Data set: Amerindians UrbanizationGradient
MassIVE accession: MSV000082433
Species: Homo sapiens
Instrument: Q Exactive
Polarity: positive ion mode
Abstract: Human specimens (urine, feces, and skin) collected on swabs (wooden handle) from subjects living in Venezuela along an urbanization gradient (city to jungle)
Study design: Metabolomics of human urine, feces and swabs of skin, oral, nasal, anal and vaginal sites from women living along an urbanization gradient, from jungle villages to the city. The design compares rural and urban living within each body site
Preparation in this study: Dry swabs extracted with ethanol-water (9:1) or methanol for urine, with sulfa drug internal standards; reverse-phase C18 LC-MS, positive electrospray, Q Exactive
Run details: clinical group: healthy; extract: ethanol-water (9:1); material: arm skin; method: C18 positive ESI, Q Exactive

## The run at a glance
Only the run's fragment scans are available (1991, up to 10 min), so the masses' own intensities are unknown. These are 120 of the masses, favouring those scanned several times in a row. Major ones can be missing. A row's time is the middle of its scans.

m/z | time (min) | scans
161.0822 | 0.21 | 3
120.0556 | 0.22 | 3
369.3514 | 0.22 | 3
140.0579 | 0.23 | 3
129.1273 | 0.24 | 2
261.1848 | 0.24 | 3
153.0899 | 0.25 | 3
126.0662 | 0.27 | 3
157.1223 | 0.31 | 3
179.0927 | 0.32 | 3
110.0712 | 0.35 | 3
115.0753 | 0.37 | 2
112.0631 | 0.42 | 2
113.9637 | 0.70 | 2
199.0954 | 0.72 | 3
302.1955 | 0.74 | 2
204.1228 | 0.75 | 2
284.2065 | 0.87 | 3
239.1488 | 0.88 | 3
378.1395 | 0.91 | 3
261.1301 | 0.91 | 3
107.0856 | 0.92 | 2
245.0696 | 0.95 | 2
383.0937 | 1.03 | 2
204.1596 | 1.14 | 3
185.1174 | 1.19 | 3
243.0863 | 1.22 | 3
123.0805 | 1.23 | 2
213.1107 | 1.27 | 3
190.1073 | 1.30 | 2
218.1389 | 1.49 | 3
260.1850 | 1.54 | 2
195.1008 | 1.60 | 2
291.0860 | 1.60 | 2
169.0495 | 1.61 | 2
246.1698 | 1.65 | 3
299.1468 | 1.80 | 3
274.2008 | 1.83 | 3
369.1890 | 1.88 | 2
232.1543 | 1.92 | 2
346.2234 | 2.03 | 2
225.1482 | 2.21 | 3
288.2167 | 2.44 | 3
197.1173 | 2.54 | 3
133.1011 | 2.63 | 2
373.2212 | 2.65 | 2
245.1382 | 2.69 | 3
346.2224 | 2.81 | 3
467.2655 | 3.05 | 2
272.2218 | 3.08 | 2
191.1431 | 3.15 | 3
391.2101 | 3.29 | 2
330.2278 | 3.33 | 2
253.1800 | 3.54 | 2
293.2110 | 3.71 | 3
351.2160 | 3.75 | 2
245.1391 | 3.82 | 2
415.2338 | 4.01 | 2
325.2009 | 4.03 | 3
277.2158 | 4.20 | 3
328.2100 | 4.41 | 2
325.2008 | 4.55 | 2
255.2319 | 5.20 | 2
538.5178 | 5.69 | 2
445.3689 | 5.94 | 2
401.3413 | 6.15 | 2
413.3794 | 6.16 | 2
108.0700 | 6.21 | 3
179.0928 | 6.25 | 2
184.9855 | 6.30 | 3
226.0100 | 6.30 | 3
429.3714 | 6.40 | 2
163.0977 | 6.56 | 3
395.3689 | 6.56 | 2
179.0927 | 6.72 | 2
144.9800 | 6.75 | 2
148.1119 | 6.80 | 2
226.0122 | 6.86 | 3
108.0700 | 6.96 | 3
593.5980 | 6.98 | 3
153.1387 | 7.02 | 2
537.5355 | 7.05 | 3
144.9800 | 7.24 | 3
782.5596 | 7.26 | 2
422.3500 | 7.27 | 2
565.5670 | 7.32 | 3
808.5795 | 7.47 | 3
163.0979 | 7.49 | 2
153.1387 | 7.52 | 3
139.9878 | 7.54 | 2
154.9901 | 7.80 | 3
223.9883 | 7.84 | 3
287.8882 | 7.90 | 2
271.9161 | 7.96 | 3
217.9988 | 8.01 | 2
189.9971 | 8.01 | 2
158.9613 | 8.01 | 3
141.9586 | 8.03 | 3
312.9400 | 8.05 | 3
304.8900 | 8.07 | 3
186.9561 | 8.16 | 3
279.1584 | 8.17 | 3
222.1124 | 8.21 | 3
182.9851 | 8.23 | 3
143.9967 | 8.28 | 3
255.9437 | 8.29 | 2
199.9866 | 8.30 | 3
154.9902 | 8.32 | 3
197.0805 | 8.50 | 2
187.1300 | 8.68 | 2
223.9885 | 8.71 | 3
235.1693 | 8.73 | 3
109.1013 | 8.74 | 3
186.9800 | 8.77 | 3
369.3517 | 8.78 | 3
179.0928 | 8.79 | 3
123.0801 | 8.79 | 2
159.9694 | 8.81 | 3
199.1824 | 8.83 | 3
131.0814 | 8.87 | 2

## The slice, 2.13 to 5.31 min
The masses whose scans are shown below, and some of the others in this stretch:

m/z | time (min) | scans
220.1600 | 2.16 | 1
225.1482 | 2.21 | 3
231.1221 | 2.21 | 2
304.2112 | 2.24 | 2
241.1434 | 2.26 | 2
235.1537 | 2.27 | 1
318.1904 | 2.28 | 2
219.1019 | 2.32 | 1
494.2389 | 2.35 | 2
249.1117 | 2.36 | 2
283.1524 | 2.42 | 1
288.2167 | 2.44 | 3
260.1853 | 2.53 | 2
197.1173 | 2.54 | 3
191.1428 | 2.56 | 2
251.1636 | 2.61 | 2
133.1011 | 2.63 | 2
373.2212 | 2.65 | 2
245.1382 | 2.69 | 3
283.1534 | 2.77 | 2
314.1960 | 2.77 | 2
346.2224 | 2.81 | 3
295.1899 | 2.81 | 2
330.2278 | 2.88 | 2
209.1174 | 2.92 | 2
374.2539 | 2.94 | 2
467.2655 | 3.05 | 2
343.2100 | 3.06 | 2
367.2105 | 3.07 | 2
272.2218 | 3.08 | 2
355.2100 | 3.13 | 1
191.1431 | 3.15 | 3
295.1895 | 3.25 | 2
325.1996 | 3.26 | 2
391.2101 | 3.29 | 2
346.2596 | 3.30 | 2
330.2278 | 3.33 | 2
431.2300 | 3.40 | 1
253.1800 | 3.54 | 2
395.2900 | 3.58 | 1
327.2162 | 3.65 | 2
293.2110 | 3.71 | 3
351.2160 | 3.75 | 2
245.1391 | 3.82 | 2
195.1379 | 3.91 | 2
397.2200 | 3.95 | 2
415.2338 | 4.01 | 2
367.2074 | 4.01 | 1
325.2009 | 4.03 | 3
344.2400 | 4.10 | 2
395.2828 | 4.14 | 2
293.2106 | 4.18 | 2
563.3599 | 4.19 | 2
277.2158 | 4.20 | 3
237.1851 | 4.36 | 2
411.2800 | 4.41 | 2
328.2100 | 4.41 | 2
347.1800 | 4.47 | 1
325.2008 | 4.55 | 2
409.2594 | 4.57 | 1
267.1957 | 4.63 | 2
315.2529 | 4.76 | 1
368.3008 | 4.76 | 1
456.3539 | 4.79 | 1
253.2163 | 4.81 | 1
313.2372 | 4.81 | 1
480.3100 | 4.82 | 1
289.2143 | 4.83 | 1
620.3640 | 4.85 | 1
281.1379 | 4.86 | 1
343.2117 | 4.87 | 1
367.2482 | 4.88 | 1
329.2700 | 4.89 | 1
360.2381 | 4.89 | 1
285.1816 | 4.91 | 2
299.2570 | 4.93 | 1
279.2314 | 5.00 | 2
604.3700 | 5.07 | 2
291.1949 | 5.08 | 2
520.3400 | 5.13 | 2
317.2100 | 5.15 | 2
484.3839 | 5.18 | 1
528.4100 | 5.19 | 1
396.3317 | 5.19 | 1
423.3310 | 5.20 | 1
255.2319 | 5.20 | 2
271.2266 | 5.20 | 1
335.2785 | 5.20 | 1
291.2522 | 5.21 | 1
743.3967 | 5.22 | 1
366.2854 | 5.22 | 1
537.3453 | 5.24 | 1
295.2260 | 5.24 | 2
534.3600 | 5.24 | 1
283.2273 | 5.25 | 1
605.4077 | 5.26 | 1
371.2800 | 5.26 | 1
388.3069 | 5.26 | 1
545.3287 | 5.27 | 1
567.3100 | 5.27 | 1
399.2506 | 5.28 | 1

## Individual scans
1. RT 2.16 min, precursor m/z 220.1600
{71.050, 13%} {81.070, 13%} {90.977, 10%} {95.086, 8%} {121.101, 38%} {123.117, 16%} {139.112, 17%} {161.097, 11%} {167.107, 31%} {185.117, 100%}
No formula scored well. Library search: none.

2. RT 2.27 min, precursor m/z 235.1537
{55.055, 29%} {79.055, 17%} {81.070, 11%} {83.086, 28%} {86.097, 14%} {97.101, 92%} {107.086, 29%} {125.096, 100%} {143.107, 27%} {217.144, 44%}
Formula C11H22O5 ([M+H]+), rings plus double bonds: 1. No structure assigned.
Fragment ions:
  217.144: C11H21O4+
  143.107: C8H15O2+
  107.086: C8H11+
  97.101: C7H13+
  83.086: C6H11+
  81.070: C6H9+
  79.055: C6H7+
  55.055: C4H7+

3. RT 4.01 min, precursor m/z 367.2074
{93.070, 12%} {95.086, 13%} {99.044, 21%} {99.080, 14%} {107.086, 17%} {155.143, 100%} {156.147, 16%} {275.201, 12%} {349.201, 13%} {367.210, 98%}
C18H32NaO6+; most likely C18H32O6 as [M+Na]+. No structure assigned. This ion alone may not settle the call. (p = 0.91).
Fragment ions:
  367.210: C18H32NaO6+ precursor
  275.201: C18H27O2+
  155.143: C10H19O+
  107.086: C8H11+
  99.080: C6H11O+
  99.044: C5H7O2+
  95.086: C7H11+
  93.070: C7H9+

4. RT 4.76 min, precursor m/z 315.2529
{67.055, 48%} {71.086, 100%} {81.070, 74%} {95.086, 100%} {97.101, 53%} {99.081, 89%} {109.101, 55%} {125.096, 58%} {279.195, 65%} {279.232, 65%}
Composition C18H35O4+; not identified further. This ion alone may not settle the call. (p = 0.96).
Fragment ions:
  279.232: C18H31O2+
  109.101: C8H13+
  99.081: C6H11O+
  97.101: C7H13+
  95.086: C7H11+
  81.070: C6H9+
  71.086: C5H11+
  67.055: C5H7+

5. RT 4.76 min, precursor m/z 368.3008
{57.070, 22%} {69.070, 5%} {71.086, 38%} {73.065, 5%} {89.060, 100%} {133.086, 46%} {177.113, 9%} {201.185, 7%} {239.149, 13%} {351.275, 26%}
C18H42NO6+; most likely C18H38O6 as [M+NH4]+. No structure assigned. (p = 1.00).
Fragment ions:
  351.275: C18H39O6+
  239.149: C10H23O6+
  201.185: C12H25O2+
  177.113: C8H17O4+
  89.060: C4H9O2+
  73.065: C4H9O+
  71.086: C5H11+
  69.070: C5H9+
  57.070: C4H9+
Chance of each structure for C18H38O6 [M+NH4]+:
  3,6,9,12,15-Pentaoxatricosan-1-ol, CCCCCCCCOCCOCCOCCOCCOCCO 0.29
  CCC(C)CCCCOCCOCCOCCOCCOCCO 0.11
  something else 0.60

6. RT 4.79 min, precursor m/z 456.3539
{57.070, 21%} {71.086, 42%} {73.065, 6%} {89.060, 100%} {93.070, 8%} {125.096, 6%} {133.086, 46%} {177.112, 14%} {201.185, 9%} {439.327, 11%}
C22H50NO8+; most likely C22H46O8 as [M+NH4]+. No structure assigned. (p = 1.00). Class: Organooxygen compounds.
Fragment ions:
  439.327: C22H47O8+
  201.185: C12H25O2+
  177.112: C8H17O4+
  93.070: C7H9+
  89.060: C4H9O2+
  73.065: C4H9O+
  71.086: C5H11+
  57.070: C4H9+
Chance of each structure for C22H46O8 [M+NH4]+:
  CCCCCCCCOCCOCCOCCOCCOCCOCCOCCO 0.37
  CCCCC(CC)COCCOCCOCCOCCOCCOCCOCCO 0.06
  something else 0.57

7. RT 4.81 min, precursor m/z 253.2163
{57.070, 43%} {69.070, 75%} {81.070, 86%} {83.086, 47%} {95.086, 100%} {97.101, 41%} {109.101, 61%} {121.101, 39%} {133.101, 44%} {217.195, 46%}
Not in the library, but it fragments like FA 18:1 offset by -30.0470 = -C2H6. Formula C16H28O2, [M+H]+. The scaffold is a hypothesis.
Fragment ions:
  217.195: C16H25+
  109.101: C8H13+
  97.101: C7H13+
  95.086: C7H11+
  83.086: C6H11+
  81.070: C6H9+
  69.070: C5H9+
  57.070: C4H9+

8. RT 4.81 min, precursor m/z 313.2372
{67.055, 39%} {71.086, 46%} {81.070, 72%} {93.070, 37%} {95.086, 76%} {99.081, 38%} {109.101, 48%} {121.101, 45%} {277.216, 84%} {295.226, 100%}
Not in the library, but it fragments like FA 18:3;O offset by +18.0106 = +H2O. That gives C18H33O4+. Suggests water added: a hydrated form, or a less dehydrated ion of the same compound. The formula is firmer than the structure.
Fragment ions:
  295.226: C18H31O3+
  277.216: C18H29O2+
  109.101: C8H13+
  99.081: C6H11O+
  95.086: C7H11+
  93.070: C7H9+
  81.070: C6H9+
  71.086: C5H11+
  67.055: C5H7+

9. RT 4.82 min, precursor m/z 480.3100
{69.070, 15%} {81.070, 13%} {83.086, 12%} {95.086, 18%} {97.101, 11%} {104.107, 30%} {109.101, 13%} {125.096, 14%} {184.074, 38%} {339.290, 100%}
Composition C23H47NO7P+; not identified further. (p = 0.97).
Fragment ions:
  339.290: C21H39O3+
  184.074: C5H15NO4P+
  109.101: C8H13+
  104.107: C5H14NO+
  97.101: C7H13+
  95.086: C7H11+
  83.086: C6H11+
  81.070: C6H9+
  69.070: C5H9+

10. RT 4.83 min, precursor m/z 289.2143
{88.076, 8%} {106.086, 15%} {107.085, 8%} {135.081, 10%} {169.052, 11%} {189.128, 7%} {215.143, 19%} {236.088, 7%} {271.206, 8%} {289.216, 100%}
Composition C19H29O2+; not identified further. (p = 0.91).
Fragment ions:
  289.216: C19H29O2+ precursor
  271.206: C19H27O+
  215.143: C15H19O+
  189.128: C13H17O+
  107.085: C8H11+

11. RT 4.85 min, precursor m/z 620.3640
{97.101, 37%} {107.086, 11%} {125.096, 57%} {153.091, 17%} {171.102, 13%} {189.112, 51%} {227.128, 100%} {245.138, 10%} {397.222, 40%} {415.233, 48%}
Best ion formula, uncertain: C30H54NO12+.
Fragment ions:
  415.233: C21H35O8+
  397.222: C21H33O7+
  245.138: C12H21O5+
  227.128: C12H19O4+
  189.112: C9H17O4+
  171.102: C9H15O3+
  153.091: C9H13O2+
  107.086: C8H11+
  97.101: C7H13+

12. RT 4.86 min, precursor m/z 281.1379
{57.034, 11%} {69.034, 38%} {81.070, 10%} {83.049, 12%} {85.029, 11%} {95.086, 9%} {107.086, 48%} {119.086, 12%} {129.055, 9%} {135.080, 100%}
Composition C15H21O5+; not identified further. (p = 1.00).
Fragment ions:
  129.055: C6H9O3+
  119.086: C9H11+
  107.086: C8H11+
  95.086: C7H11+
  85.029: C4H5O2+
  83.049: C5H7O+
  81.070: C6H9+
  69.034: C4H5O+
  57.034: C3H5O+
Chance of each structure for C15H22O6 [M+H-H2O]+:
  Cc1ccc(C2OC(CO)C(O)C(C(O)CO)O2)cc1C 0.27
  Cc1ccc(C2OCC(O)C(C(O)C(O)CO)O2)cc1C 0.09
  Cc1ccc(C2OCC(O)C(C(O)C(O)CO)O2)c(C)c1 0.07
  something else 0.57

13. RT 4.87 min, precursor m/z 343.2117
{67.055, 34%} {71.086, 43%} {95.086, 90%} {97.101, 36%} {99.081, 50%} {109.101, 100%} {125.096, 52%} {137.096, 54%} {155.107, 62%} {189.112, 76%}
Composition C18H31O6+; not identified further. (p = 0.96).
Fragment ions:
  189.112: C9H17O4+
  155.107: C9H15O2+
  137.096: C9H13O+
  109.101: C8H13+
  99.081: C6H11O+
  97.101: C7H13+
  95.086: C7H11+
  71.086: C5H11+
  67.055: C5H7+

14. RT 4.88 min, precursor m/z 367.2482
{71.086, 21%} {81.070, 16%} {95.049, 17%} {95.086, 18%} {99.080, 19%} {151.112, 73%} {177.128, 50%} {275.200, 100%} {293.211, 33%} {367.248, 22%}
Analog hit: FA 18:2;O3 | [M+H-H2O]+ | delta +56.0262 | +C3H4O. That gives C21H35O5+. The scaffold is a hypothesis.
Fragment ions:
  367.248: C21H35O5+ precursor
  293.211: C18H29O3+
  275.200: C18H27O2+
  177.128: C12H17O+
  151.112: C10H15O+
  95.086: C7H11+
  95.049: C6H7O+
  81.070: C6H9+

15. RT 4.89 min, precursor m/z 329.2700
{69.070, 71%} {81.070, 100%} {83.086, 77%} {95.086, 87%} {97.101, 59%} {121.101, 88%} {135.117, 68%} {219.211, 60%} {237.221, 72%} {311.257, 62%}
[M+H]+ of MG 16:1, C19H36O4. (p = 0.97).
Fragment ions:
  311.257: C19H35O3+
  237.221: C16H29O+
  219.211: C16H27+
  135.117: C10H15+
  97.101: C7H13+
  95.086: C7H11+
  83.086: C6H11+
  81.070: C6H9+
  69.070: C5H9+

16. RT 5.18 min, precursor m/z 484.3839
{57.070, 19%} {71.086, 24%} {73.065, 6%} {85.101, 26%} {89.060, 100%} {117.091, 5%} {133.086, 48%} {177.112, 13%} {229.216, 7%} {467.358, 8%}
Tentatively CCCCCCCCCCOCCOCCOCCOCCOCCOCCOCCO or a related isomer (C24H50O8, [M+NH4]+). (p = 0.68). Class: Organooxygen compounds.
Fragment ions:
  467.358: C24H51O8+
  229.216: C14H29O2+
  177.112: C8H17O4+
  117.091: C6H13O2+
  89.060: C4H9O2+
  85.101: C6H13+
  73.065: C4H9O+
  71.086: C5H11+
  57.070: C4H9+

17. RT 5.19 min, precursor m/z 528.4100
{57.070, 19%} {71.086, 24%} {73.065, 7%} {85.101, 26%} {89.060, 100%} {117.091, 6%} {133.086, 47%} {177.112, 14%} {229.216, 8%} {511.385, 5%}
[M+NH4]+ of C26H54O9; probably CCCCCCCCCCOCCOCCOCCOCCOCCOCCOCCOCCO or a near isomer. (p = 0.71).
Fragment ions:
  511.385: C26H55O9+
  229.216: C14H29O2+
  177.112: C8H17O4+
  117.091: C6H13O2+
  89.060: C4H9O2+
  85.101: C6H13+
  73.065: C4H9O+
  71.086: C5H11+
  57.070: C4H9+

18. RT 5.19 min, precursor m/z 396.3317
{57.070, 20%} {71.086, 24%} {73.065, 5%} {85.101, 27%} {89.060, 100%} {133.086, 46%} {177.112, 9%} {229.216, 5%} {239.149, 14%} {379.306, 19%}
Tentatively 2-[2-[2-[2-(2-decoxyethoxy)ethoxy]ethoxy]ethoxy]ethanol, CCCCCCCCCCOCCOCCOCCOCCOCCO or a related isomer (C20H42O6, [M+NH4]+). (p = 0.53).
Fragment ions:
  379.306: C20H43O6+
  239.149: C10H23O6+
  177.112: C8H17O4+
  89.060: C4H9O2+
  85.101: C6H13+
  73.065: C4H9O+
  71.086: C5H11+
  57.070: C4H9+

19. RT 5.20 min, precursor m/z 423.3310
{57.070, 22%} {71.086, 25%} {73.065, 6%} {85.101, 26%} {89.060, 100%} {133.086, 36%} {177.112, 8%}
Tentatively CCCCCCCCCCOCCOCCOCCOCCOCCOCCO or a related isomer (C22H46O7, [M+H]+). (p = 0.60).
Fragment ions:
  177.112: C8H17O4+
  89.060: C4H9O2+
  85.101: C6H13+
  73.065: C4H9O+
  71.086: C5H11+
  57.070: C4H9+

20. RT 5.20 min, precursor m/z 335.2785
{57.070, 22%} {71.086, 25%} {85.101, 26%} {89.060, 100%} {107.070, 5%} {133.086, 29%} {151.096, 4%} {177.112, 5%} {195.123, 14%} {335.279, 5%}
Tentatively 2-[2-[2-(2-decoxyethoxy)ethoxy]ethoxy]ethanol, CCCCCCCCCCOCCOCCOCCOCCO or a related isomer (C18H38O5, [M+H]+). (p = 0.70).
Fragment ions:
  335.279: C18H39O5+ precursor
  195.123: C8H19O5+
  151.096: C6H15O4+
  107.070: C4H11O3+
  85.101: C6H13+
  71.086: C5H11+
  57.070: C4H9+

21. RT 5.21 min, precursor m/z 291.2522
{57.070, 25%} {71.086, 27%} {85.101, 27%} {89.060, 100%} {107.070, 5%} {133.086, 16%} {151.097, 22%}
Tentatively 2-[2-(2-decoxyethoxy)ethoxy]ethanol, CCCCCCCCCCOCCOCCOCCO or a related isomer (C16H34O4, [M+H]+). (p = 0.54).
Fragment ions:
  151.097: C6H15O4+
  107.070: C4H11O3+
  85.101: C6H13+
  71.086: C5H11+
  57.070: C4H9+

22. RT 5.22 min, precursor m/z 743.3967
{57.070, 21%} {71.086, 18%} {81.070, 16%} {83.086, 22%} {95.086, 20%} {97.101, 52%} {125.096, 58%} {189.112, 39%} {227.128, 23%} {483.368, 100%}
Tentatively the lipid PI 25:1;O2 (C34H63O15P, [M+H]+). (p = 0.65).
Fragment ions:
  483.368: C28H51O6+
  227.128: C12H19O4+
  189.112: C9H17O4+
  97.101: C7H13+
  95.086: C7H11+
  83.086: C6H11+
  81.070: C6H9+
  71.086: C5H11+
  57.070: C4H9+

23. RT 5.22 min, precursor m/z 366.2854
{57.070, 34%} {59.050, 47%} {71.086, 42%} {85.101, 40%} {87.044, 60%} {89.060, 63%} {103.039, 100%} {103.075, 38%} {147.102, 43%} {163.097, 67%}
Tentatively 2-[2-[2-(2-decoxyethoxy)ethoxy]ethoxy]acetic acid, CCCCCCCCCCOCCOCCOCCOCC(=O)O or a related isomer (C18H36O6, [M+NH4]+). (p = 0.51).
Fragment ions:
  163.097: C7H15O4+
  147.102: C7H15O3+
  103.075: C5H11O2+
  103.039: C4H7O3+
  89.060: C4H9O2+
  87.044: C4H7O2+
  85.101: C6H13+
  71.086: C5H11+
  59.050: C3H7O+
  57.070: C4H9+
Chance of each structure for C18H36O6 [M+NH4]+:
  2-[2-[2-(2-decoxyethoxy)ethoxy]ethoxy]acetic acid, CCCCCCCCCCOCCOCCOCCOCC(=O)O 0.38
  something else 0.62

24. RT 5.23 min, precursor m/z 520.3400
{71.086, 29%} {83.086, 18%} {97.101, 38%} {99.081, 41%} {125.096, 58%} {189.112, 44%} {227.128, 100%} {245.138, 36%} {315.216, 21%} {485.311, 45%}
Best ion formula, uncertain: C26H51NO7P+. A better scan would help confirm this. (p = 0.78).
Fragment ions:
  227.128: C12H19O4+
  189.112: C9H17O4+
  99.081: C6H11O+
  97.101: C7H13+
  83.086: C6H11+
  71.086: C5H11+

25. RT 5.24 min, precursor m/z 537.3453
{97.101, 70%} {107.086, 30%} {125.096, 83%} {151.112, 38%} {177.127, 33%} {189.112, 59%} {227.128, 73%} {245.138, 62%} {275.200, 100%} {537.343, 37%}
Low-mass fragments fit 107.086 C8H11+, 97.101 C7H13+. Candidate ion formulas, none certain: C30H49O8+, score 0.20. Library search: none.

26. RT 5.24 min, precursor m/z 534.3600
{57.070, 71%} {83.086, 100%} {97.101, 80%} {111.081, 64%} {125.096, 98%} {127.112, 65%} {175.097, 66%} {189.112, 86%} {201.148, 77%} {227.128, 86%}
C27H52NO9+; most likely C27H48O9 as [M+NH4]+. No structure assigned. A better scan would help confirm this. (p = 0.76).
Fragment ions:
  227.128: C12H19O4+
  201.148: C11H21O3+
  189.112: C9H17O4+
  175.097: C8H15O4+
  127.112: C8H15O+
  111.081: C7H11O+
  97.101: C7H13+
  83.086: C6H11+
  57.070: C4H9+

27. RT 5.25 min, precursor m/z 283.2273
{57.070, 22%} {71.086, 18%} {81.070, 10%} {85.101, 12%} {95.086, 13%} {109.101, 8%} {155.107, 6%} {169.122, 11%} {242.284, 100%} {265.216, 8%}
Composition C17H31O3+; not identified further. A better scan would help confirm this. Some main peaks are unassigned, so the spectrum may be mixed.

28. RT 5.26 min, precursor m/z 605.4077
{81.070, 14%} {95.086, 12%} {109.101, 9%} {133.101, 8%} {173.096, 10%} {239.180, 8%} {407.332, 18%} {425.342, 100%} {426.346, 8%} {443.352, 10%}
Best ion formula, uncertain: C35H57O8+. (p = 0.56).
Fragment ions:
  443.352: C29H47O3+
  425.342: C29H45O2+
  407.332: C29H43O+
  239.180: C18H23+
  173.096: C12H13O+
  109.101: C8H13+
  95.086: C7H11+
  81.070: C6H9+

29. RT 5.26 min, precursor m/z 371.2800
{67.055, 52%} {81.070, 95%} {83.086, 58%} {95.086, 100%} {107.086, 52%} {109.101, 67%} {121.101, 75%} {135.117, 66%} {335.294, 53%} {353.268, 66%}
Tentatively the lipid MG 18:2;O (C21H38O5, [M+H]+). (p = 0.54).
Fragment ions:
  353.268: C21H37O4+
  135.117: C10H15+
  109.101: C8H13+
  107.086: C8H11+
  95.086: C7H11+
  83.086: C6H11+
  81.070: C6H9+
  67.055: C5H7+

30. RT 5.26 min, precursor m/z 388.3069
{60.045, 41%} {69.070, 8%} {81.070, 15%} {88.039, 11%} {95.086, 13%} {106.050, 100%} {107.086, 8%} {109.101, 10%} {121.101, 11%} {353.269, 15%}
Elutes with scan 29, and the two masses fit one molecule, C21H38O5, as [M+H]+ there and [M+NH4]+ here. So this ion is probably C21H42NO5+.
Fragment ions:
  353.269: C21H37O4+
  109.101: C8H13+
  107.086: C8H11+
  106.050: C3H8NO3+
  95.086: C7H11+
  88.039: C3H6NO2+
  81.070: C6H9+
  69.070: C5H9+
  60.045: C2H6NO+

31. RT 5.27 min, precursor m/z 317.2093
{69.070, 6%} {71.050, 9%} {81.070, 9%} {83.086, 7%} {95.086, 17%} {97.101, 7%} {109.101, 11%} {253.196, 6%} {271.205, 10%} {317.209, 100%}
Mass differences fit CH2O2 to 271.205. Candidate ion formulas, none certain: C20H29O3+, score 0.87. If C20H29O3+: assigned ions: 271.205 C19H27O+, 253.196 C19H25+, 109.101 C8H13+, 97.101 C7H13+, 95.086 C7H11+, 83.086 C6H11+, 81.070 C6H9+, 71.050 C4H7O+, 69.070 C5H9+. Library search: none. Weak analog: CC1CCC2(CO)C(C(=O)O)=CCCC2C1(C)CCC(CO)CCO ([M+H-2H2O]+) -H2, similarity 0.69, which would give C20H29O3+.

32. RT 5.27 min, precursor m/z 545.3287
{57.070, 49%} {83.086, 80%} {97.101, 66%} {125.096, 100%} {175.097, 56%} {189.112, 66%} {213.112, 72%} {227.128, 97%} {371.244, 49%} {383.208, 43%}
Best ion formula, uncertain: C28H49O10+.
Fragment ions:
  383.208: C20H31O7+
  371.244: C20H35O6+
  227.128: C12H19O4+
  213.112: C11H17O4+
  189.112: C9H17O4+
  175.097: C8H15O4+
  97.101: C7H13+
  83.086: C6H11+
  57.070: C4H9+

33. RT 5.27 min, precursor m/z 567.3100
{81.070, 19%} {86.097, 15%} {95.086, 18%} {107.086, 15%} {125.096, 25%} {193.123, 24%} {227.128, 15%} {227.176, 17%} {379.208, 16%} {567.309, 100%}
Low-mass fragments fit 107.086 C8H11+, 95.086 C7H11+, 86.097 C5H12N+, 81.070 C6H9+. Possible markers: 86.097 (leucine or isoleucine immonium). No formula scored well. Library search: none.

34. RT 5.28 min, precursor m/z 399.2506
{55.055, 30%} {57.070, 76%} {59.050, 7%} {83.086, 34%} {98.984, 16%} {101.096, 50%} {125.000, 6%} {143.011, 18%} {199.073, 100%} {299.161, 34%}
Composition C18H40O7P+; not identified further. (p = 1.00).
Fragment ions:
  299.161: C12H28O6P+
  199.073: C6H16O5P+
  143.011: C2H8O5P+
  125.000: C2H6O4P+
  101.096: C6H13O+
  98.984: H4O4P+
  83.086: C6H11+
  59.050: C3H7O+
  57.070: C4H9+
  55.055: C4H7+

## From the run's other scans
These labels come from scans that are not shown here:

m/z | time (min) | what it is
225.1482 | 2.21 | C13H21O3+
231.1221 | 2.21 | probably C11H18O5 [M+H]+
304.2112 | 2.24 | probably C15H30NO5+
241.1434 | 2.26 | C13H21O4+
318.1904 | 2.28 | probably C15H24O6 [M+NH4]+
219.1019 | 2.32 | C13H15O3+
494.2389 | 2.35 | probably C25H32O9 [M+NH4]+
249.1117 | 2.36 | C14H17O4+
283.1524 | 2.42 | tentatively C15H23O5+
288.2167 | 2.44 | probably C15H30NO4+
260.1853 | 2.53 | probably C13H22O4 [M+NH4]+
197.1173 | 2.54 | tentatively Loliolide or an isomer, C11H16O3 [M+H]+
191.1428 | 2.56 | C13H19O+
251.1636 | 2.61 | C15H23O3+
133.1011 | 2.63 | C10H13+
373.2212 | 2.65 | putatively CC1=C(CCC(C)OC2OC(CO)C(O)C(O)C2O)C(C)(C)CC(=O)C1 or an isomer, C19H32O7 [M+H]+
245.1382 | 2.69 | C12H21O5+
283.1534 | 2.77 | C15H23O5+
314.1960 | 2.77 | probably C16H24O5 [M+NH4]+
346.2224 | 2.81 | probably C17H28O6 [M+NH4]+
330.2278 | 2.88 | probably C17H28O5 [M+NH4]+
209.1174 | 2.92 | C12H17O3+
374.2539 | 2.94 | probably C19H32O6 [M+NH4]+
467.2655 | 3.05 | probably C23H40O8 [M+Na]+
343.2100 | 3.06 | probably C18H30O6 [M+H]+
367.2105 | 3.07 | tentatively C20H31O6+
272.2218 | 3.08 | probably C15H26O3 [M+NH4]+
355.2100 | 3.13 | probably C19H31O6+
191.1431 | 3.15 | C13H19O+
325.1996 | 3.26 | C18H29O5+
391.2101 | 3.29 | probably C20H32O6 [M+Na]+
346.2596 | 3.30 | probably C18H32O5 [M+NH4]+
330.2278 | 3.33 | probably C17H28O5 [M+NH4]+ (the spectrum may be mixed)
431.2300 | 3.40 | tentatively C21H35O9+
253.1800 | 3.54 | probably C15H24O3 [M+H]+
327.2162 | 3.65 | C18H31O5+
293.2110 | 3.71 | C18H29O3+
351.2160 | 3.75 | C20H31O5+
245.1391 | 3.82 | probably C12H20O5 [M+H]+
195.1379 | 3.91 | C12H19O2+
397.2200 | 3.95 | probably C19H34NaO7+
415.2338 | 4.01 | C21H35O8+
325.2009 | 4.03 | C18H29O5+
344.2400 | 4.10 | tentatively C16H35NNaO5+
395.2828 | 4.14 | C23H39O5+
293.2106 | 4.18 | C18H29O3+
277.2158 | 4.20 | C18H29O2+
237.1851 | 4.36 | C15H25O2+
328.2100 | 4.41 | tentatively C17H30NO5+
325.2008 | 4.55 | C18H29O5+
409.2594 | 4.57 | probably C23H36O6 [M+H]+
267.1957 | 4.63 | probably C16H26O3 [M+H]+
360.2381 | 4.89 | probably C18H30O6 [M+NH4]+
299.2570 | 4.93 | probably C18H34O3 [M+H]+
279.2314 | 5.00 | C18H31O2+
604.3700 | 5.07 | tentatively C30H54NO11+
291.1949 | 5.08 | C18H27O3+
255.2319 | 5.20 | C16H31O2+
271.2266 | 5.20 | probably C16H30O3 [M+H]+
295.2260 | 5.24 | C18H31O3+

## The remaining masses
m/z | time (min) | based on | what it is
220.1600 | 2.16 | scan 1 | unknown
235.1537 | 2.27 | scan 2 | probably C11H22O5 [M+H]+
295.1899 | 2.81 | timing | probably [M+H-H2O]+ of the molecule that gives 330.2278 (C17H28O5)
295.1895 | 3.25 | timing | probably [M+H-H2O]+ of the molecule that gives 330.2278 (C17H28O5)
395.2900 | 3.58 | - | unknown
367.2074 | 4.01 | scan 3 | probably C18H32O6 [M+Na]+
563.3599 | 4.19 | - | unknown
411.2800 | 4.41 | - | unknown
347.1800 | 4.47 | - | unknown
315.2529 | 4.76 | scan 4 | probably C18H35O4+
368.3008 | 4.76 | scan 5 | probably C18H38O6 [M+NH4]+
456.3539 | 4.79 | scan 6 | probably C22H46O8 [M+NH4]+
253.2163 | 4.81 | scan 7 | probably C16H28O2 [M+H]+
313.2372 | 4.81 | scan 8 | C18H33O4+
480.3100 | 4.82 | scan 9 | C23H47NO7P+
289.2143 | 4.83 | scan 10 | C19H29O2+
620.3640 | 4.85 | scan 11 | tentatively C30H54NO12+
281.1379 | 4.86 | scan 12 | C15H21O5+
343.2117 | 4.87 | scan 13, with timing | probably [M+H]+ of the molecule that gives 360.2381 (C18H30O6)
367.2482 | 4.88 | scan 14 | C21H35O5+
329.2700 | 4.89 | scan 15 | MG 16:1, C19H36O4 [M+H]+
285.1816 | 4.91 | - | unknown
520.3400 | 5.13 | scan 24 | tentatively C26H51NO7P+
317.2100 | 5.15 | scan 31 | unknown
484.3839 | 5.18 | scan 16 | tentatively CCCCCCCCCCOCCOCCOCCOCCOCCOCCOCCO or an isomer, C24H50O8 [M+NH4]+, usually a lab contaminant
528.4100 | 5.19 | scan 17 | likely CCCCCCCCCCOCCOCCOCCOCCOCCOCCOCCOCCO or an isomer, C26H54O9 [M+NH4]+, usually a lab contaminant
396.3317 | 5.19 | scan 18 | tentatively 2-[2-[2-[2-(2-decoxyethoxy)ethoxy]ethoxy]ethoxy]ethanol or an isomer, C20H42O6 [M+NH4]+, usually a lab contaminant
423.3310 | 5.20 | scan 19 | tentatively CCCCCCCCCCOCCOCCOCCOCCOCCOCCO or an isomer, C22H46O7 [M+H]+, usually a lab contaminant
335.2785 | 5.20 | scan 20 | tentatively 2-[2-[2-(2-decoxyethoxy)ethoxy]ethoxy]ethanol or an isomer, C18H38O5 [M+H]+, usually a lab contaminant
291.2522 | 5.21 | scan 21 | tentatively 2-[2-(2-decoxyethoxy)ethoxy]ethanol or an isomer, C16H34O4 [M+H]+, usually a lab contaminant
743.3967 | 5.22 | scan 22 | tentatively PI 25:1;O2, C34H63O15P [M+H]+
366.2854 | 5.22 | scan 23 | tentatively 2-[2-[2-(2-decoxyethoxy)ethoxy]ethoxy]acetic acid or an isomer, C18H36O6 [M+NH4]+, usually a lab contaminant
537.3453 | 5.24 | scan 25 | unknown
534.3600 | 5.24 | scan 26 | probably C27H48O9 [M+NH4]+
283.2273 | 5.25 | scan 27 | probably C17H31O3+ (the spectrum may be mixed)
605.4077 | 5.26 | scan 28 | tentatively C35H57O8+
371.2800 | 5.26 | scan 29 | tentatively MG 18:2;O, C21H38O5 [M+H]+
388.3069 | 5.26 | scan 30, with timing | probably [M+NH4]+ of the molecule that gives 371.2800 (tentatively MG 18:2;O)
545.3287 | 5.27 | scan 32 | tentatively C28H49O10+
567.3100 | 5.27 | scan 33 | unknown
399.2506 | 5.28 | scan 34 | C18H40O7P+

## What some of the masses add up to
- At 2.88 min, 2 masses probably come from one molecule, C17H28O5: 330.2278 [M+NH4]+ and 295.1899 [M+H-H2O]+.
- At 3.33 min, 2 masses probably come from one molecule, C17H28O5: 330.2278 [M+NH4]+ and 295.1895 [M+H-H2O]+.
- At 4.89 min, 2 masses probably come from one molecule, C18H30O6: 360.2381 [M+NH4]+ and 343.2117 [M+H]+.
- At 5.26 min, 2 masses probably come from one molecule, tentatively MG 18:2;O (C21H38O5): 371.2800 [M+H]+ and 388.3069 [M+NH4]+.